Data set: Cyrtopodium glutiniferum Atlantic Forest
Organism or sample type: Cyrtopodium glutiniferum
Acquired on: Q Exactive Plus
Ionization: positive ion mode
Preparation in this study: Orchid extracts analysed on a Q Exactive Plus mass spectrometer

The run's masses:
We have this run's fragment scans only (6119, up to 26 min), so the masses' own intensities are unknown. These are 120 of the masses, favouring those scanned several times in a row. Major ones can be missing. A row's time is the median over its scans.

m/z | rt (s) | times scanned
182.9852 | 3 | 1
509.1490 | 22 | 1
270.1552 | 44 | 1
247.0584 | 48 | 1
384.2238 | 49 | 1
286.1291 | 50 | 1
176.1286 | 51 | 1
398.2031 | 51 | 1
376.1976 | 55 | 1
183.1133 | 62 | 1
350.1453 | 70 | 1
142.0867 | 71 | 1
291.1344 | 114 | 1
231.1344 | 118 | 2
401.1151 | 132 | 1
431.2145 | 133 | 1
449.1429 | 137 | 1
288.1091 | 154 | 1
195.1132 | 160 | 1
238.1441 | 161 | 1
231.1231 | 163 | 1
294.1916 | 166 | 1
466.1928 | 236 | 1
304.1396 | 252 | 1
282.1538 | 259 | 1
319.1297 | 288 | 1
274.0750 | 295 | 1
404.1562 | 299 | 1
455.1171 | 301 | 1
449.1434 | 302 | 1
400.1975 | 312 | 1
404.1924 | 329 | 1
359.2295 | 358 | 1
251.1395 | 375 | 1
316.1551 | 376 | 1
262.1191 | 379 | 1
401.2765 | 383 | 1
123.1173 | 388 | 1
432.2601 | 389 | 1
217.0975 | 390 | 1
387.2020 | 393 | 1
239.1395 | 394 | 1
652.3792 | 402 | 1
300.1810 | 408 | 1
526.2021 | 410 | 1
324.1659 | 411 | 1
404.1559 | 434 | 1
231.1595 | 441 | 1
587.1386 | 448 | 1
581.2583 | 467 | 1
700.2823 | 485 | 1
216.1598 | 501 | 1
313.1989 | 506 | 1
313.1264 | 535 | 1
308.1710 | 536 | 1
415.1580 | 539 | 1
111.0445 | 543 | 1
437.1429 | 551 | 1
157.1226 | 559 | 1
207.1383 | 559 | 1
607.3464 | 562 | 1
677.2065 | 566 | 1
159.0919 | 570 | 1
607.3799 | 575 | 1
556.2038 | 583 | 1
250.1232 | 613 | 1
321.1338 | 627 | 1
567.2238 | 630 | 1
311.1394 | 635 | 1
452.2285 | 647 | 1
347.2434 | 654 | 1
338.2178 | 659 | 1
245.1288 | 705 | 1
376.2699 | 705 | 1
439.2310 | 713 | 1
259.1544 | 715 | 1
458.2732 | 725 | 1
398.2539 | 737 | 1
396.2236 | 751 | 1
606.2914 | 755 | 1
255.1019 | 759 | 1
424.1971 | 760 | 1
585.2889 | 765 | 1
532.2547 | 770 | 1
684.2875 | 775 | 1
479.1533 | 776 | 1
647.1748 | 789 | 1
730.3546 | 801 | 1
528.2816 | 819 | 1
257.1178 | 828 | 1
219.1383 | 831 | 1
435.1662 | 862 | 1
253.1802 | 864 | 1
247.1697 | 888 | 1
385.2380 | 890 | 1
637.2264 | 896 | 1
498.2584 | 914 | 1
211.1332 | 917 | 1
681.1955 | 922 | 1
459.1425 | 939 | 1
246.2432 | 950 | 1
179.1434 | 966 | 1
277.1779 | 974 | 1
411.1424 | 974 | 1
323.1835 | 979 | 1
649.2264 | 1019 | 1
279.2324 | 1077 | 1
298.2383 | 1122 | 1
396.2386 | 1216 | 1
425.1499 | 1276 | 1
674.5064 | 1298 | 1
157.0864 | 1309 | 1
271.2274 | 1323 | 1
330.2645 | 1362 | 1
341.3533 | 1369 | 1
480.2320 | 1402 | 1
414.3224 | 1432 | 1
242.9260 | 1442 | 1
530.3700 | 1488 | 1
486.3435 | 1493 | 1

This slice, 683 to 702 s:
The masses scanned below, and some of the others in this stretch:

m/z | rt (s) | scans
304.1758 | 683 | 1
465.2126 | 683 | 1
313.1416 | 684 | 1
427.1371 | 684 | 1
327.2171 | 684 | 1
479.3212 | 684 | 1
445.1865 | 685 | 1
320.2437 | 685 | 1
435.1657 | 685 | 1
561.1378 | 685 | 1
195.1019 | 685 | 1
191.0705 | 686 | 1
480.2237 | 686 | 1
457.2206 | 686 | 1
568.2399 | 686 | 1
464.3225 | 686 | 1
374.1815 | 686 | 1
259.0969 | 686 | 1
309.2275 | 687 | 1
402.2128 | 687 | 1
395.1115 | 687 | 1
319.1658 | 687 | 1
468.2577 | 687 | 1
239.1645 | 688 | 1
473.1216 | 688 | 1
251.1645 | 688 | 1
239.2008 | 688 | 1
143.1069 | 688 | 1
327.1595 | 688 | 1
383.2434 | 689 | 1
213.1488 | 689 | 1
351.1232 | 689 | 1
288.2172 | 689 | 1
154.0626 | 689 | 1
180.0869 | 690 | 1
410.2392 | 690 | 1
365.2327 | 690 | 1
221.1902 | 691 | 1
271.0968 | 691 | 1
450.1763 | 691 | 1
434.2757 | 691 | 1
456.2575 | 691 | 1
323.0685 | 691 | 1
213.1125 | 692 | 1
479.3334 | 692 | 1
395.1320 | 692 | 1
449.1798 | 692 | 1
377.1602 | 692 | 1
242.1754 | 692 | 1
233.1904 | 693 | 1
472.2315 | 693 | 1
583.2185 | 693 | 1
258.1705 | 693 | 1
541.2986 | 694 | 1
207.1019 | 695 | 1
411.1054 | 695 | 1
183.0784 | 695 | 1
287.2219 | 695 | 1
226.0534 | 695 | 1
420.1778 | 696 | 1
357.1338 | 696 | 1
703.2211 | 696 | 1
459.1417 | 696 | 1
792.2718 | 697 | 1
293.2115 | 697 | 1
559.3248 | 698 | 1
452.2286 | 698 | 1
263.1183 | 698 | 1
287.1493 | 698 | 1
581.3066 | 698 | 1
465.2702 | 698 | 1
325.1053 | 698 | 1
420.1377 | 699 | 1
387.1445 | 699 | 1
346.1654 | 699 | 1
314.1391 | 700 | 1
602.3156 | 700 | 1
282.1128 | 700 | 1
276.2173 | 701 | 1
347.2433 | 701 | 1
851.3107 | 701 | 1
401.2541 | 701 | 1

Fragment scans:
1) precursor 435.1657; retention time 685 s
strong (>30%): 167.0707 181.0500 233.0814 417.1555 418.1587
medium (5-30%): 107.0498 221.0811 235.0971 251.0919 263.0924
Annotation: Tentatively Ciwujiatone, COc1cc(C(=O)C2COC(c3cc(OC)c(O)c(OC)c3)C2CO)cc(OC)c1O or a related isomer (C22H26O9, [M+H]+). (p = 0.52). Likely class: Furanoid lignans.
Ranked candidates for C22H26O9 [M+H]+:
- Ciwujiatone, COc1cc(C(=O)C2COC(c3cc(OC)c(O)c(OC)c3)C2CO)cc(OC)c1O (44%)
- COc1cc(C2OCC3C2COC3(O)c2cc(OC)c(O)c(OC)c2)cc(OC)c1O (in silico) (3%)
- something else (53%)
Fragment ions:
- m/z 417.1555 C22H25O8+ (loss of H2O)
- m/z 263.0924 C14H15O5+
- m/z 251.0919 C13H15O5+
- m/z 235.0971 C13H15O4+
- m/z 233.0814 C13H13O4+
- m/z 181.0500 C9H9O4+
- m/z 167.0707 C9H11O3+
- m/z 107.0498 C7H7O+

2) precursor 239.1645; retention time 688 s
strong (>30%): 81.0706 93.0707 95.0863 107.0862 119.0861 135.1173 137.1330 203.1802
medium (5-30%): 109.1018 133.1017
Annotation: Composition C14H23O3+; not identified further. (p = 1.00).
Fragment ions:
- m/z 137.1330 C10H17+
- m/z 135.1173 C10H15+
- m/z 133.1017 C10H13+
- m/z 119.0861 C9H11+
- m/z 109.1018 C8H13+
- m/z 107.0862 C8H11+
- m/z 95.0863 C7H11+
- m/z 93.0707 C7H9+
- m/z 81.0706 C6H9+

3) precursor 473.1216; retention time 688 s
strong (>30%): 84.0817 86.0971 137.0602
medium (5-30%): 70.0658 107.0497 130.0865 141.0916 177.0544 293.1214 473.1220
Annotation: Elutes with scan 1, and together they fit one molecule, C22H26O9, as [M+H]+ there and [M+K]+ here. Going by this scan only: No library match. Formula: undetermined. Small ions: 141.0916 C8H13O2+, 130.0865 C6H12NO2+, 107.0497 C7H7O+, 86.0971 C5H12N+, 84.0817 C5H10N+, 70.0658 C4H8N+. Commonly read as 86.0971 (leucine or isoleucine immonium), 84.0817 (lysine or pipecolate immonium), though other structures fit.

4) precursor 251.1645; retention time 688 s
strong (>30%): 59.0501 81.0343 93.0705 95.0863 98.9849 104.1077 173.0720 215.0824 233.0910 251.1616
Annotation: Likely formula C15H22O3 ([M+H]+, ion C15H23O3+). (p = 0.97).
Fragment ions:
- m/z 95.0863 C7H11+
- m/z 93.0705 C7H9+
- m/z 81.0343 C5H5O+
- m/z 59.0501 C3H7O+

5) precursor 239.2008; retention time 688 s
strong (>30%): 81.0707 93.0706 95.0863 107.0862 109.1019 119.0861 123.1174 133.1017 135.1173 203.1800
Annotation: Likely formula C15H26O2 ([M+H]+, ion C15H27O2+). (p = 0.74).
Fragment ions:
- m/z 203.1800 C15H23+ (loss of 2 H2O)
- m/z 135.1173 C10H15+
- m/z 123.1174 C9H15+
- m/z 119.0861 C9H11+
- m/z 109.1019 C8H13+
- m/z 107.0862 C8H11+
- m/z 95.0863 C7H11+
- m/z 93.0706 C7H9+
- m/z 81.0707 C6H9+

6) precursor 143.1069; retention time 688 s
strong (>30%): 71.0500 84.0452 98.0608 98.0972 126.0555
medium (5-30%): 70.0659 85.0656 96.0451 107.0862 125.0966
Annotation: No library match. Formula: undetermined. Neutral losses: H2O to 125.0966, 2 H2O to 107.0862. Small ions: 125.0966 C8H13O+, 98.0972 C6H12N+, 98.0608 C5H8NO+, 85.0656 C5H9O+, 84.0452 C4H6NO+, 71.0500 C4H7O+, 70.0659 C4H8N+. Commonly read as 84.0452 (glutamate or glutamine fragment), 70.0659 (proline immonium), though other structures fit.

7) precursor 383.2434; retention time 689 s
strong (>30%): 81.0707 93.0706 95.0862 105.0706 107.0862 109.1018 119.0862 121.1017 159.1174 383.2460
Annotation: Likely formula C21H34O6 ([M+H]+, ion C21H35O6+). (p = 0.75). Likely class: Prenol lipids.
Fragment ions:
- m/z 383.2460 C21H35O6+ (precursor)
- m/z 159.1174 C12H15+
- m/z 121.1017 C9H13+
- m/z 119.0862 C9H11+
- m/z 109.1018 C8H13+
- m/z 107.0862 C8H11+
- m/z 105.0706 C8H9+
- m/z 95.0862 C7H11+
- m/z 93.0706 C7H9+
- m/z 81.0707 C6H9+

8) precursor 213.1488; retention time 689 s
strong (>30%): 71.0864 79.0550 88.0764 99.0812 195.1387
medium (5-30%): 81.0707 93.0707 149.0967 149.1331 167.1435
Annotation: Likely formula C12H20O3 ([M+H]+, ion C12H21O3+). (p = 0.77).
Fragment ions:
- m/z 195.1387 C12H19O2+ (loss of H2O)
- m/z 167.1435 C11H19O+ (loss of CH2O2)
- m/z 149.1331 C11H17+ (loss of CH2O2 + H2O)
- m/z 149.0967 C10H13O+
- m/z 99.0812 C6H11O+
- m/z 93.0707 C7H9+
- m/z 81.0707 C6H9+
- m/z 79.0550 C6H7+
- m/z 71.0864 C5H11+

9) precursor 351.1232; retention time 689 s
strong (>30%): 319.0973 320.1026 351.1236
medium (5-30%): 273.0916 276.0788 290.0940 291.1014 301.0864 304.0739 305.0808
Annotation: Composition C21H19O5+; not identified further. (p = 1.00).
Fragment ions:
- m/z 351.1236 C21H19O5+ (precursor)
- m/z 319.0973 C20H15O4+ (loss of CH4O)
- m/z 304.0739 C19H12O4+•
- m/z 276.0788 C18H12O3+•
- m/z 273.0916 C19H13O2+ (loss of C2H6O3)

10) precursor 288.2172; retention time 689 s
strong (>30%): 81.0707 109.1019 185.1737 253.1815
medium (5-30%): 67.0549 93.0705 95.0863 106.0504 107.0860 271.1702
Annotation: Tentative composition C15H30NO4+. (p = 0.84).
Fragment ions:
- m/z 253.1815 C15H25O3+ (loss of H2O + NH3)
- m/z 109.1019 C8H13+
- m/z 107.0860 C8H11+
- m/z 95.0863 C7H11+
- m/z 93.0705 C7H9+
- m/z 81.0707 C6H9+
- m/z 67.0549 C5H7+

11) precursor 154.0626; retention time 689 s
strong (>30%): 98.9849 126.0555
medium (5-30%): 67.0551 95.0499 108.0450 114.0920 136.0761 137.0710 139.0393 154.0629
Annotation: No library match. Formula: undetermined. Small ions: 139.0393 C7H7O3+, 126.0555 C6H8NO2+, 108.0450 C6H6NO+, 95.0499 C6H7O+.

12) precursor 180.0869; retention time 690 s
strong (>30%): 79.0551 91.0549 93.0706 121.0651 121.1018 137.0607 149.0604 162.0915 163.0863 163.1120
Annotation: Composition C6H14NO5+; not identified further. This ion alone may not settle the call. Some main peaks are unassigned, so the spectrum may be mixed.

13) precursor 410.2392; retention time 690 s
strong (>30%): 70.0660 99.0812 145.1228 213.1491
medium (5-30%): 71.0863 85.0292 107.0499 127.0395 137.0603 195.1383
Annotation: Tentative composition C18H36NO9+. (p = 0.88).
Fragment ions:
- m/z 213.1491 C12H21O3+
- m/z 195.1383 C12H19O2+
- m/z 145.1228 C8H17O2+
- m/z 137.0603 C8H9O2+
- m/z 127.0395 C6H7O3+
- m/z 107.0499 C7H7O+
- m/z 99.0812 C6H11O+
- m/z 85.0292 C4H5O2+
- m/z 71.0863 C5H11+

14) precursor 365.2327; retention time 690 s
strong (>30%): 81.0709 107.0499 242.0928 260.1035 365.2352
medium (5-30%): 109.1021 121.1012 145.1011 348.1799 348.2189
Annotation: Comes out with scan 7, and the two masses fit one molecule, C21H34O6, as [M+H]+ there and [M+H-H2O]+ here. The ion is then C21H33O5+.
Fragment ions:
- m/z 365.2352 C21H33O5+ (precursor)
- m/z 145.1011 C11H13+
- m/z 121.1012 C9H13+
- m/z 109.1021 C8H13+
- m/z 107.0499 C7H7O+
- m/z 81.0709 C6H9+

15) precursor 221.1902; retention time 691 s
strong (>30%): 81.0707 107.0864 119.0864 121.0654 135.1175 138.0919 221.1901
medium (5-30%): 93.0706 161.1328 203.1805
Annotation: Composition C15H25O+; not identified further. (p = 1.00).
Fragment ions:
- m/z 221.1901 C15H25O+ (precursor)
- m/z 203.1805 C15H23+ (loss of H2O)
- m/z 161.1328 C12H17+ (loss of C3H8O)
- m/z 135.1175 C10H15+ (loss of C5H10O)
- m/z 121.0654 C8H9O+
- m/z 119.0864 C9H11+
- m/z 107.0864 C8H11+
- m/z 93.0706 C7H9+
- m/z 81.0707 C6H9+

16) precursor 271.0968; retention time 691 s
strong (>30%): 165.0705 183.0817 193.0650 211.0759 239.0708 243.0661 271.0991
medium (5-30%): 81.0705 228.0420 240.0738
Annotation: Composition C16H15O4+; not identified further. (p = 0.99).
Fragment ions:
- m/z 271.0991 C16H15O4+ (precursor)
- m/z 243.0661 C14H11O4+ (loss of C2H4)
- m/z 239.0708 C15H11O3+ (loss of CH4O)
- m/z 211.0759 C14H11O2+ (loss of C2H4O2)
- m/z 193.0650 C14H9O+ (loss of C2H6O3)
- m/z 183.0817 C13H11O+ (loss of C3H4O3)
- m/z 165.0705 C13H9+
- m/z 81.0705 C6H9+

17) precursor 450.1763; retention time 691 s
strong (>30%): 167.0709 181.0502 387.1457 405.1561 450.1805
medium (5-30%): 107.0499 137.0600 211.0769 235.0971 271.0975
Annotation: Composition C22H28NO9+; not identified further. This scan alone may not settle the call. (p = 0.95).
Fragment ions:
- m/z 450.1805 C22H28NO9+ (precursor)
- m/z 405.1561 C21H25O8+ (loss of CH3NO)
- m/z 387.1457 C21H23O7+ (loss of CH5NO2)
- m/z 271.0975 C16H15O4+
- m/z 235.0971 C13H15O4+
- m/z 211.0769 C14H11O2+
- m/z 181.0502 C9H9O4+
- m/z 167.0709 C9H11O3+
- m/z 137.0600 C8H9O2+
- m/z 107.0499 C7H7O+

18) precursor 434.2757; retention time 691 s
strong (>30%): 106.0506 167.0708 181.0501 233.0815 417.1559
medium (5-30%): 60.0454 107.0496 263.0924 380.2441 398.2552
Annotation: Tentative composition C21H40NO8+. (p = 0.64).
Fragment ions:
- m/z 398.2552 C21H36NO6+ (loss of 2 H2O)
- m/z 380.2441 C21H34NO5+ (loss of 3 H2O)
- m/z 233.0815 C13H13O4+
- m/z 181.0501 C9H9O4+
- m/z 167.0708 C9H11O3+
- m/z 107.0496 C7H7O+
- m/z 106.0506 C3H8NO3+
- m/z 60.0454 C2H6NO+

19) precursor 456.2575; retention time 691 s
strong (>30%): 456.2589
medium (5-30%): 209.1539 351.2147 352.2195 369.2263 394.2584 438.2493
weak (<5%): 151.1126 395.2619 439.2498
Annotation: Likely formula C21H39NO8 ([M+Na]+, ion C21H39NNaO8+). (p = 0.96).
Fragment ions:
- m/z 456.2589 C21H39NNaO8+ (precursor)
- m/z 438.2493 C21H37NNaO7+ (loss of H2O)
- m/z 394.2584 C20H37NNaO5+ (loss of CH2O3)
- m/z 369.2263 C18H34NaO6+ (loss of C3H5NO2)
- m/z 209.1539 C13H21O2+
- m/z 151.1126 C10H15O+

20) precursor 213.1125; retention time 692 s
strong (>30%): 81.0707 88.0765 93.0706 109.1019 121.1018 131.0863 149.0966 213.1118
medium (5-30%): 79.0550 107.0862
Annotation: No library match. Formula: undetermined. Neutral losses: CH2O2 + H2O to 149.0966, C5H8O4 to 81.0707. Small ions: 149.0966 C10H13O+, 121.1018 C9H13+, 109.1019 C8H13+, 107.0862 C8H11+, 93.0706 C7H9+, 88.0765 C4H10NO+, 81.0707 C6H9+, 79.0550 C6H7+.

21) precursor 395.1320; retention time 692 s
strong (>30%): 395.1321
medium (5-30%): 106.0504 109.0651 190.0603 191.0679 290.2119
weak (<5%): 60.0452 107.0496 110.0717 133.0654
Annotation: Tentative composition C17H24NaO9+. This ion alone may not settle the call.

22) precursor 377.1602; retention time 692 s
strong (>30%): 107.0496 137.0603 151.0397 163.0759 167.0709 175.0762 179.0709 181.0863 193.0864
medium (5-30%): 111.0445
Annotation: Composition C20H25O7+; not identified further. (p = 0.99).
Fragment ions:
- m/z 193.0864 C11H13O3+
- m/z 181.0863 C10H13O3+
- m/z 179.0709 C10H11O3+
- m/z 175.0762 C11H11O2+
- m/z 167.0709 C9H11O3+
- m/z 163.0759 C10H11O2+
- m/z 151.0397 C8H7O3+
- m/z 137.0603 C8H9O2+
- m/z 111.0445 C6H7O2+
- m/z 107.0496 C7H7O+

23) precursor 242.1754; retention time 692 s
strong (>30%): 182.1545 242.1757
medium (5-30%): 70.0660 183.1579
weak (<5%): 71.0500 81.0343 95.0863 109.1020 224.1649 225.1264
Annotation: Likely formula C13H23NO3 ([M+H]+, ion C13H24NO3+). (p = 0.74).
Fragment ions:
- m/z 242.1757 C13H24NO3+ (precursor)
- m/z 224.1649 C13H22NO2+ (loss of H2O)
- m/z 182.1545 C11H20NO+ (loss of C2H4O2)
- m/z 109.1020 C8H13+
- m/z 95.0863 C7H11+
- m/z 81.0343 C5H5O+
- m/z 71.0500 C4H7O+
- m/z 70.0660 C4H8N+

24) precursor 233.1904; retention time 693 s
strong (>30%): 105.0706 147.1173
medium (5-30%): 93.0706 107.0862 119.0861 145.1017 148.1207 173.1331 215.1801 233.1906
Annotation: Composition C16H25O+; not identified further. (p = 1.00).
Fragment ions:
- m/z 233.1906 C16H25O+ (precursor)
- m/z 215.1801 C16H23+ (loss of H2O)
- m/z 173.1331 C13H17+ (loss of C3H8O)
- m/z 147.1173 C11H15+ (loss of C5H10O)
- m/z 145.1017 C11H13+ (loss of C5H12O)
- m/z 119.0861 C9H11+
- m/z 107.0862 C8H11+
- m/z 105.0706 C8H9+
- m/z 93.0706 C7H9+

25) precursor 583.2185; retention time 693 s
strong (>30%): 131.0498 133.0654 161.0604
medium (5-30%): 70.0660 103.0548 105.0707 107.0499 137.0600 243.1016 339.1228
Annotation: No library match. Formula: undetermined. Small ions: 107.0499 C7H7O+, 105.0707 C8H9+, 103.0548 C8H7+, 70.0660 C4H8N+. Commonly read as 70.0660 (proline immonium), though other structures fit.

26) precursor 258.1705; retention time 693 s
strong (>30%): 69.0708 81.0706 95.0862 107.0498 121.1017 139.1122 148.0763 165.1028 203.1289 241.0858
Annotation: Tentative composition C13H24NO4+. (p = 0.68).
Fragment ions:
- m/z 203.1289 C10H19O4+ (loss of C3H5N)
- m/z 139.1122 C9H15O+
- m/z 121.1017 C9H13+
- m/z 107.0498 C7H7O+
- m/z 95.0862 C7H11+
- m/z 81.0706 C6H9+
- m/z 69.0708 C5H9+

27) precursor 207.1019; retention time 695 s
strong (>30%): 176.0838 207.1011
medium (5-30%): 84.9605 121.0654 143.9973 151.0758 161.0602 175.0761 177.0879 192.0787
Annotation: Composition C12H15O3+; not identified further. (p = 1.00).
Fragment ions:
- m/z 207.1011 C12H15O3+ (precursor)
- m/z 192.0787 C11H12O3+•
- m/z 176.0838 C11H12O2+•
- m/z 175.0761 C11H11O2+ (loss of CH4O)
- m/z 161.0602 C10H9O2+ (loss of C2H6O)
- m/z 151.0758 C9H11O2+ (loss of C3H4O)
- m/z 121.0654 C8H9O+ (loss of C4H6O2)

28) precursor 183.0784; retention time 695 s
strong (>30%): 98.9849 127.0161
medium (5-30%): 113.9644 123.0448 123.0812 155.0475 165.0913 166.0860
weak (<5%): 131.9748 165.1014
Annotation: Tentatively Triethyl phosphate, CCOP(=O)(OCC)OCC (C6H15O4P, [M+H]+). The call may need more than this one scan. (p = 0.69).
Ranked candidates for C6H15O4P [M+H]+:
- Triethyl phosphate, CCOP(=O)(OCC)OCC (69%)
- something else (31%)
Fragment ions:
- m/z 155.0475 C4H12O4P+ (loss of C2H4)
- m/z 127.0161 C2H8O4P+ (loss of C4H8)
- m/z 98.9849 H4O4P+ (loss of C6H12)

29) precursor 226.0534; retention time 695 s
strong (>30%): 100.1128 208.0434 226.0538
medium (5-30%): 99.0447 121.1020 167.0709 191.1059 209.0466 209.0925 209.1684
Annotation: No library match. Formula: undetermined. Neutral losses: H2O to 208.0434. Small ions: 99.0447 C5H7O2+.

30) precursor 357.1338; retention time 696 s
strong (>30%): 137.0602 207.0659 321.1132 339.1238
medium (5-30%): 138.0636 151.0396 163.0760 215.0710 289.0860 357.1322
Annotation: Composition C20H21O6+; not identified further. (p = 1.00).
Fragment ions:
- m/z 357.1322 C20H21O6+ (precursor)
- m/z 339.1238 C20H19O5+ (loss of H2O)
- m/z 321.1132 C20H17O4+ (loss of 2 H2O)
- m/z 215.0710 C13H11O3+
- m/z 207.0659 C11H11O4+
- m/z 163.0760 C10H11O2+
- m/z 151.0396 C8H7O3+
- m/z 137.0602 C8H9O2+

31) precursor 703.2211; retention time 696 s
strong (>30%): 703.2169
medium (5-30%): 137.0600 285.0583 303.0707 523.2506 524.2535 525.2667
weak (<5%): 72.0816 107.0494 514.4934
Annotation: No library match. Formula: undetermined. Small ions: 107.0494 C7H7O+, 72.0816 C4H10N+.

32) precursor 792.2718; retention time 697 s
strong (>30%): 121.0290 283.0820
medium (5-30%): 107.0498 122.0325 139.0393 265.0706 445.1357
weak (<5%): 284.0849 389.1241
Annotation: Likely formula C37H42O18 ([M+NH4]+, ion C37H46NO18+). (p = 0.97).
Fragment ions:
- m/z 445.1357 C19H25O12+
- m/z 389.1241 C20H21O8+
- m/z 283.0820 C13H15O7+
- m/z 139.0393 C7H7O3+
- m/z 121.0290 C7H5O2+
- m/z 107.0498 C7H7O+

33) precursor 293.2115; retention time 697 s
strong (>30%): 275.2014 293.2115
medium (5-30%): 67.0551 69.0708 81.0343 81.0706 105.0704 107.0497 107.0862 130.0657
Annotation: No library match. Formula: undetermined. Neutral losses: H2O to 275.2014. Small ions: 107.0862 C8H11+, 107.0497 C7H7O+, 105.0704 C8H9+, 81.0706 C6H9+, 81.0343 C5H5O+, 69.0708 C5H9+.

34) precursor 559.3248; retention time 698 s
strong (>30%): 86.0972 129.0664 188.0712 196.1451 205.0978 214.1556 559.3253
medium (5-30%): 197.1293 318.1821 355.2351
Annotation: Likely formula C28H42N6O6 ([M+H]+, ion C28H43N6O6+). (p = 0.99).
Fragment ions:
- m/z 559.3253 C28H43N6O6+ (precursor)
- m/z 355.2351 C17H31N4O4+
- m/z 318.1821 C17H24N3O3+
- m/z 214.1556 C10H20N3O2+
- m/z 205.0978 C11H13N2O2+
- m/z 197.1293 C10H17N2O2+
- m/z 196.1451 C10H18N3O+
- m/z 188.0712 C11H10NO2+
- m/z 129.0664 C5H9N2O2+
- m/z 86.0972 C5H12N+

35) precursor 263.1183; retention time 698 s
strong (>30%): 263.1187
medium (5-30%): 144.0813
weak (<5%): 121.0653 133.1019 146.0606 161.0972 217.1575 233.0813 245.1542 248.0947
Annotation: Likely formula C17H14N2O ([M+H]+, ion C17H15N2O+). (p = 0.89).
Ranked candidates for C17H14N2O [M+H]+:
- 2-(4,9-dihydro-3H-pyrido[3,4-b]indol-1-yl)phenol, Oc1ccccc1C1=NCCc2c1[nH]c1ccccc21 (18%)
- Oc1ccc(C2=NCCc3c2[nH]c2ccccc32)cc1 (in silico) (9%)
- something else (73%)
Fragment ions:
- m/z 263.1187 C17H15N2O+ (precursor)
- m/z 146.0606 C9H8NO+
- m/z 144.0813 C10H10N+
- m/z 121.0653 C8H9O+

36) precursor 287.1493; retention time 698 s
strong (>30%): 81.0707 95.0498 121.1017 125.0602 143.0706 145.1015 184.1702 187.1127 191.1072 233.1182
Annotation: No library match. Formula: undetermined. Neutral losses: 3 H2O to 233.1182. Small ions: 143.0706 C7H11O3+, 125.0602 C7H9O2+, 121.1017 C9H13+, 95.0498 C6H7O+, 81.0707 C6H9+.

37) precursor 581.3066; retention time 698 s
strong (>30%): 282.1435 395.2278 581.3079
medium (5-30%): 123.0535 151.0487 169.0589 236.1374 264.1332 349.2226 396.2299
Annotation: Appears at about the same time as scan 34, and together they fit one molecule, C28H42N6O6, as [M+H]+ there and [M+Na]+ here. So this ion is probably C28H42N6NaO6+.
Fragment ions:
- m/z 581.3079 C28H42N6NaO6+ (precursor)
- m/z 395.2278 C17H32N4NaO5+
- m/z 349.2226 C16H30N4NaO3+
- m/z 282.1435 C11H21N3NaO4+
- m/z 264.1332 C11H19N3NaO3+
- m/z 169.0589 C5H10N2NaO3+
- m/z 151.0487 C5H8N2NaO2+
- m/z 123.0535 C4H8N2NaO+

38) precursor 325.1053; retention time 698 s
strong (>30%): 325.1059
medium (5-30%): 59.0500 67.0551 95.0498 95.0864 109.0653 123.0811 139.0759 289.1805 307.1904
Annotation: Likely formula C17H18O5 ([M+Na]+, ion C17H18NaO5+). (p = 0.78).
Fragment ions:
- m/z 325.1059 C17H18NaO5+ (precursor)
- m/z 139.0759 C8H11O2+
- m/z 123.0811 C8H11O+
- m/z 109.0653 C7H9O+
- m/z 95.0864 C7H11+
- m/z 95.0498 C6H7O+
- m/z 67.0551 C5H7+
- m/z 59.0500 C3H7O+

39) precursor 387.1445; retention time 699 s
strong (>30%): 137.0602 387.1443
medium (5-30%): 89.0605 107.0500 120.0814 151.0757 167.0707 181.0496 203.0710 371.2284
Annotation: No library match. Formula: undetermined. Small ions: 120.0814 C8H10N+, 107.0500 C7H7O+, 89.0605 C4H9O2+. Commonly read as 120.0814 (phenylalanine immonium), 89.0605 (polyethylene glycol unit), though other structures fit.

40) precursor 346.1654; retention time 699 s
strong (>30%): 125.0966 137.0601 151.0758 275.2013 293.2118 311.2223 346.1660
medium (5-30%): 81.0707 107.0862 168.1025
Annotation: Tentative composition C19H24NO5+. (p = 0.63).
Ranked candidates for C19H23NO5 [M+H]+:
- COc1ccc(CCC(=O)NCCc2ccc(O)c(O)c2)cc1OC (14%)
- COc1cc(CCNC(=O)Cc2ccc(OC)c(OC)c2)ccc1O (6%)
- something else (80%)
Fragment ions:
- m/z 346.1660 C19H24NO5+ (precursor)
- m/z 168.1025 C9H14NO2+
- m/z 151.0758 C9H11O2+
- m/z 137.0601 C8H9O2+
- m/z 125.0966 C8H13O+
- m/z 107.0862 C8H11+
- m/z 81.0707 C6H9+

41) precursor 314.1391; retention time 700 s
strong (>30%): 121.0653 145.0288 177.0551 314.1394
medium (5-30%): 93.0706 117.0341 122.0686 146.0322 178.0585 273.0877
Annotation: C18H19NO4, seen as [M+H]+. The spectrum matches feruloyltyramine, COc1cc(C=CC(=O)NCCc2ccc(O)cc2)ccc1O (MSI level 2). Isomers are not excluded. Class: Benzenoids > Phenols.
Fragment ions:
- m/z 314.1394 C18H20NO4+ (precursor)
- m/z 177.0551 C10H9O3+ feruloyl acylium
- m/z 145.0288 C9H5O2+
- m/z 121.0653 C8H9O+
- m/z 117.0341 C8H5O+
- m/z 93.0706 C7H9+

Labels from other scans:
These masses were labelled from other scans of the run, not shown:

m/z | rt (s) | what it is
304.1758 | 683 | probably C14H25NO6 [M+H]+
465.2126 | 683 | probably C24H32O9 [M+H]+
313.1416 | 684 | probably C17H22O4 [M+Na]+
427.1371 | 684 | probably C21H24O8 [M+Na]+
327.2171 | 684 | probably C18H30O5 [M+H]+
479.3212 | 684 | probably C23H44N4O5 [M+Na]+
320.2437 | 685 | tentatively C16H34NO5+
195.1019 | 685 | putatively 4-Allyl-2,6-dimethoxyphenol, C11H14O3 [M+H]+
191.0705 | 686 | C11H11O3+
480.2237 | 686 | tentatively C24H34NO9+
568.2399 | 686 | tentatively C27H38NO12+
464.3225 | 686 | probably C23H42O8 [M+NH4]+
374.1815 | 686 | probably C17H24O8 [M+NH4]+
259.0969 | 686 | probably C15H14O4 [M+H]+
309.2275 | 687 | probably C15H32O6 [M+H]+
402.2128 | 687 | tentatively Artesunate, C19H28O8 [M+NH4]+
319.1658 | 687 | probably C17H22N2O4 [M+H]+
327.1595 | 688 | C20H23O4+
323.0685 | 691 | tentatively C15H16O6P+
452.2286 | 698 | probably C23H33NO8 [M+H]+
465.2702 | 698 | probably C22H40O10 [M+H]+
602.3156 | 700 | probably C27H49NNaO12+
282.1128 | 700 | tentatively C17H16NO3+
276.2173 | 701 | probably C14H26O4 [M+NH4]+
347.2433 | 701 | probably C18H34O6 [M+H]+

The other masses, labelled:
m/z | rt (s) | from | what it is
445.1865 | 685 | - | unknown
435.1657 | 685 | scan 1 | tentatively Ciwujiatone or an isomer, C22H26O9 [M+H]+
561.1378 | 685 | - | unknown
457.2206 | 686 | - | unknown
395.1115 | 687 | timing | probably [M+K]+ of the molecule that gives 374.1815 (C17H24O8)
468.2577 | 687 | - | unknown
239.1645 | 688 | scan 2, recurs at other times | C14H23O3+ (perhaps background, or a peak's tail)
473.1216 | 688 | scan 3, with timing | probably [M+K]+ of the molecule that gives 435.1657 (tentatively Ciwujiatone or an isomer)
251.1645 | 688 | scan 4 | probably C15H22O3 [M+H]+
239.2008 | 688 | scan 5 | probably C15H26O2 [M+H]+
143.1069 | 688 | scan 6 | unknown
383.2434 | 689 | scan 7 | probably C21H34O6 [M+H]+
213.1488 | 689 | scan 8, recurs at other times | probably C12H20O3 [M+H]+ (perhaps background, or a peak's tail)
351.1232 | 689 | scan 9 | C21H19O5+
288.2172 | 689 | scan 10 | tentatively C15H30NO4+
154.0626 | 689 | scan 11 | unknown
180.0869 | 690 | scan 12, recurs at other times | probably C6H14NO5+ (the spectrum may be mixed) (perhaps background, or a peak's tail)
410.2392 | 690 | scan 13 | tentatively C18H36NO9+
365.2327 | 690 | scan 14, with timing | probably [M+H-H2O]+ of the molecule that gives 383.2434 (C21H34O6)
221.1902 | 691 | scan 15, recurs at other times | C15H25O+ (perhaps background, or a peak's tail)
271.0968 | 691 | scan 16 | C16H15O4+
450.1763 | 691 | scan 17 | probably C22H28NO9+
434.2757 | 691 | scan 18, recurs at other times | tentatively C21H40NO8+ (perhaps background, or a peak's tail)
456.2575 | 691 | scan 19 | probably C21H39NO8 [M+Na]+
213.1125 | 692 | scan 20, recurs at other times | unknown (perhaps background, or a peak's tail)
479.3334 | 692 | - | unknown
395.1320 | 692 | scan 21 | tentatively C17H24NaO9+
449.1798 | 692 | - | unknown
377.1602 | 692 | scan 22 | C20H25O7+
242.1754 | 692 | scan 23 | probably C13H23NO3 [M+H]+
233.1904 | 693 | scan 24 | C16H25O+
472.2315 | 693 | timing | probably [M+K]+ of the molecule that gives 456.2575 (C21H39NO8)
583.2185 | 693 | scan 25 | unknown
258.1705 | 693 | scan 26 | tentatively C13H24NO4+
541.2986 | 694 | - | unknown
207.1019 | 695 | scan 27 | C12H15O3+
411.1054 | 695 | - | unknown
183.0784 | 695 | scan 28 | tentatively Triethyl phosphate, C6H15O4P [M+H]+, usually a lab contaminant
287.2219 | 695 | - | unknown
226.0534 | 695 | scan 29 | unknown
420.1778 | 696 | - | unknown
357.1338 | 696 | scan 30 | C20H21O6+
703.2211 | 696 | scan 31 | unknown
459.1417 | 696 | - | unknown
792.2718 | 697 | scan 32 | probably C37H42O18 [M+NH4]+
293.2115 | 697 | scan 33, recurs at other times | unknown (perhaps background, or a peak's tail)
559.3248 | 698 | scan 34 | probably C28H42N6O6 [M+H]+
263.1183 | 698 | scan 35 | probably C17H14N2O [M+H]+
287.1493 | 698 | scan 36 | unknown
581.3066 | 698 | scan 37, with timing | probably [M+Na]+ of the molecule that gives 559.3248 (C28H42N6O6)
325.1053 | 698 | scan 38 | probably C17H18O5 [M+Na]+
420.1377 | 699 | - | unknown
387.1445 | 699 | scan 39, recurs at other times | unknown (perhaps background, or a peak's tail)
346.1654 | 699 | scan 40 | tentatively C19H24NO5+
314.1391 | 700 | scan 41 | putatively feruloyltyramine, C18H19NO4 [M+H]+
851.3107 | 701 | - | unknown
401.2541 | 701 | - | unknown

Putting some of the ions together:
- At 685 s, 2 masses probably come from one molecule, tentatively Ciwujiatone or an isomer (C22H26O9): 435.1657 [M+H]+ and 473.1216 [M+K]+.
- At 686 s, 2 masses probably come from one molecule, C17H24O8: 374.1815 [M+NH4]+ and 395.1115 [M+K]+.
- At 689 s, 2 masses probably come from one molecule, C21H34O6: 383.2434 [M+H]+ and 365.2327 [M+H-H2O]+.
- At 691 s, 2 masses probably come from one molecule, C21H39NO8: 456.2575 [M+Na]+ and 472.2315 [M+K]+.
- At 698 s, 2 masses probably come from one molecule, C28H42N6O6: 559.3248 [M+H]+ and 581.3066 [M+Na]+.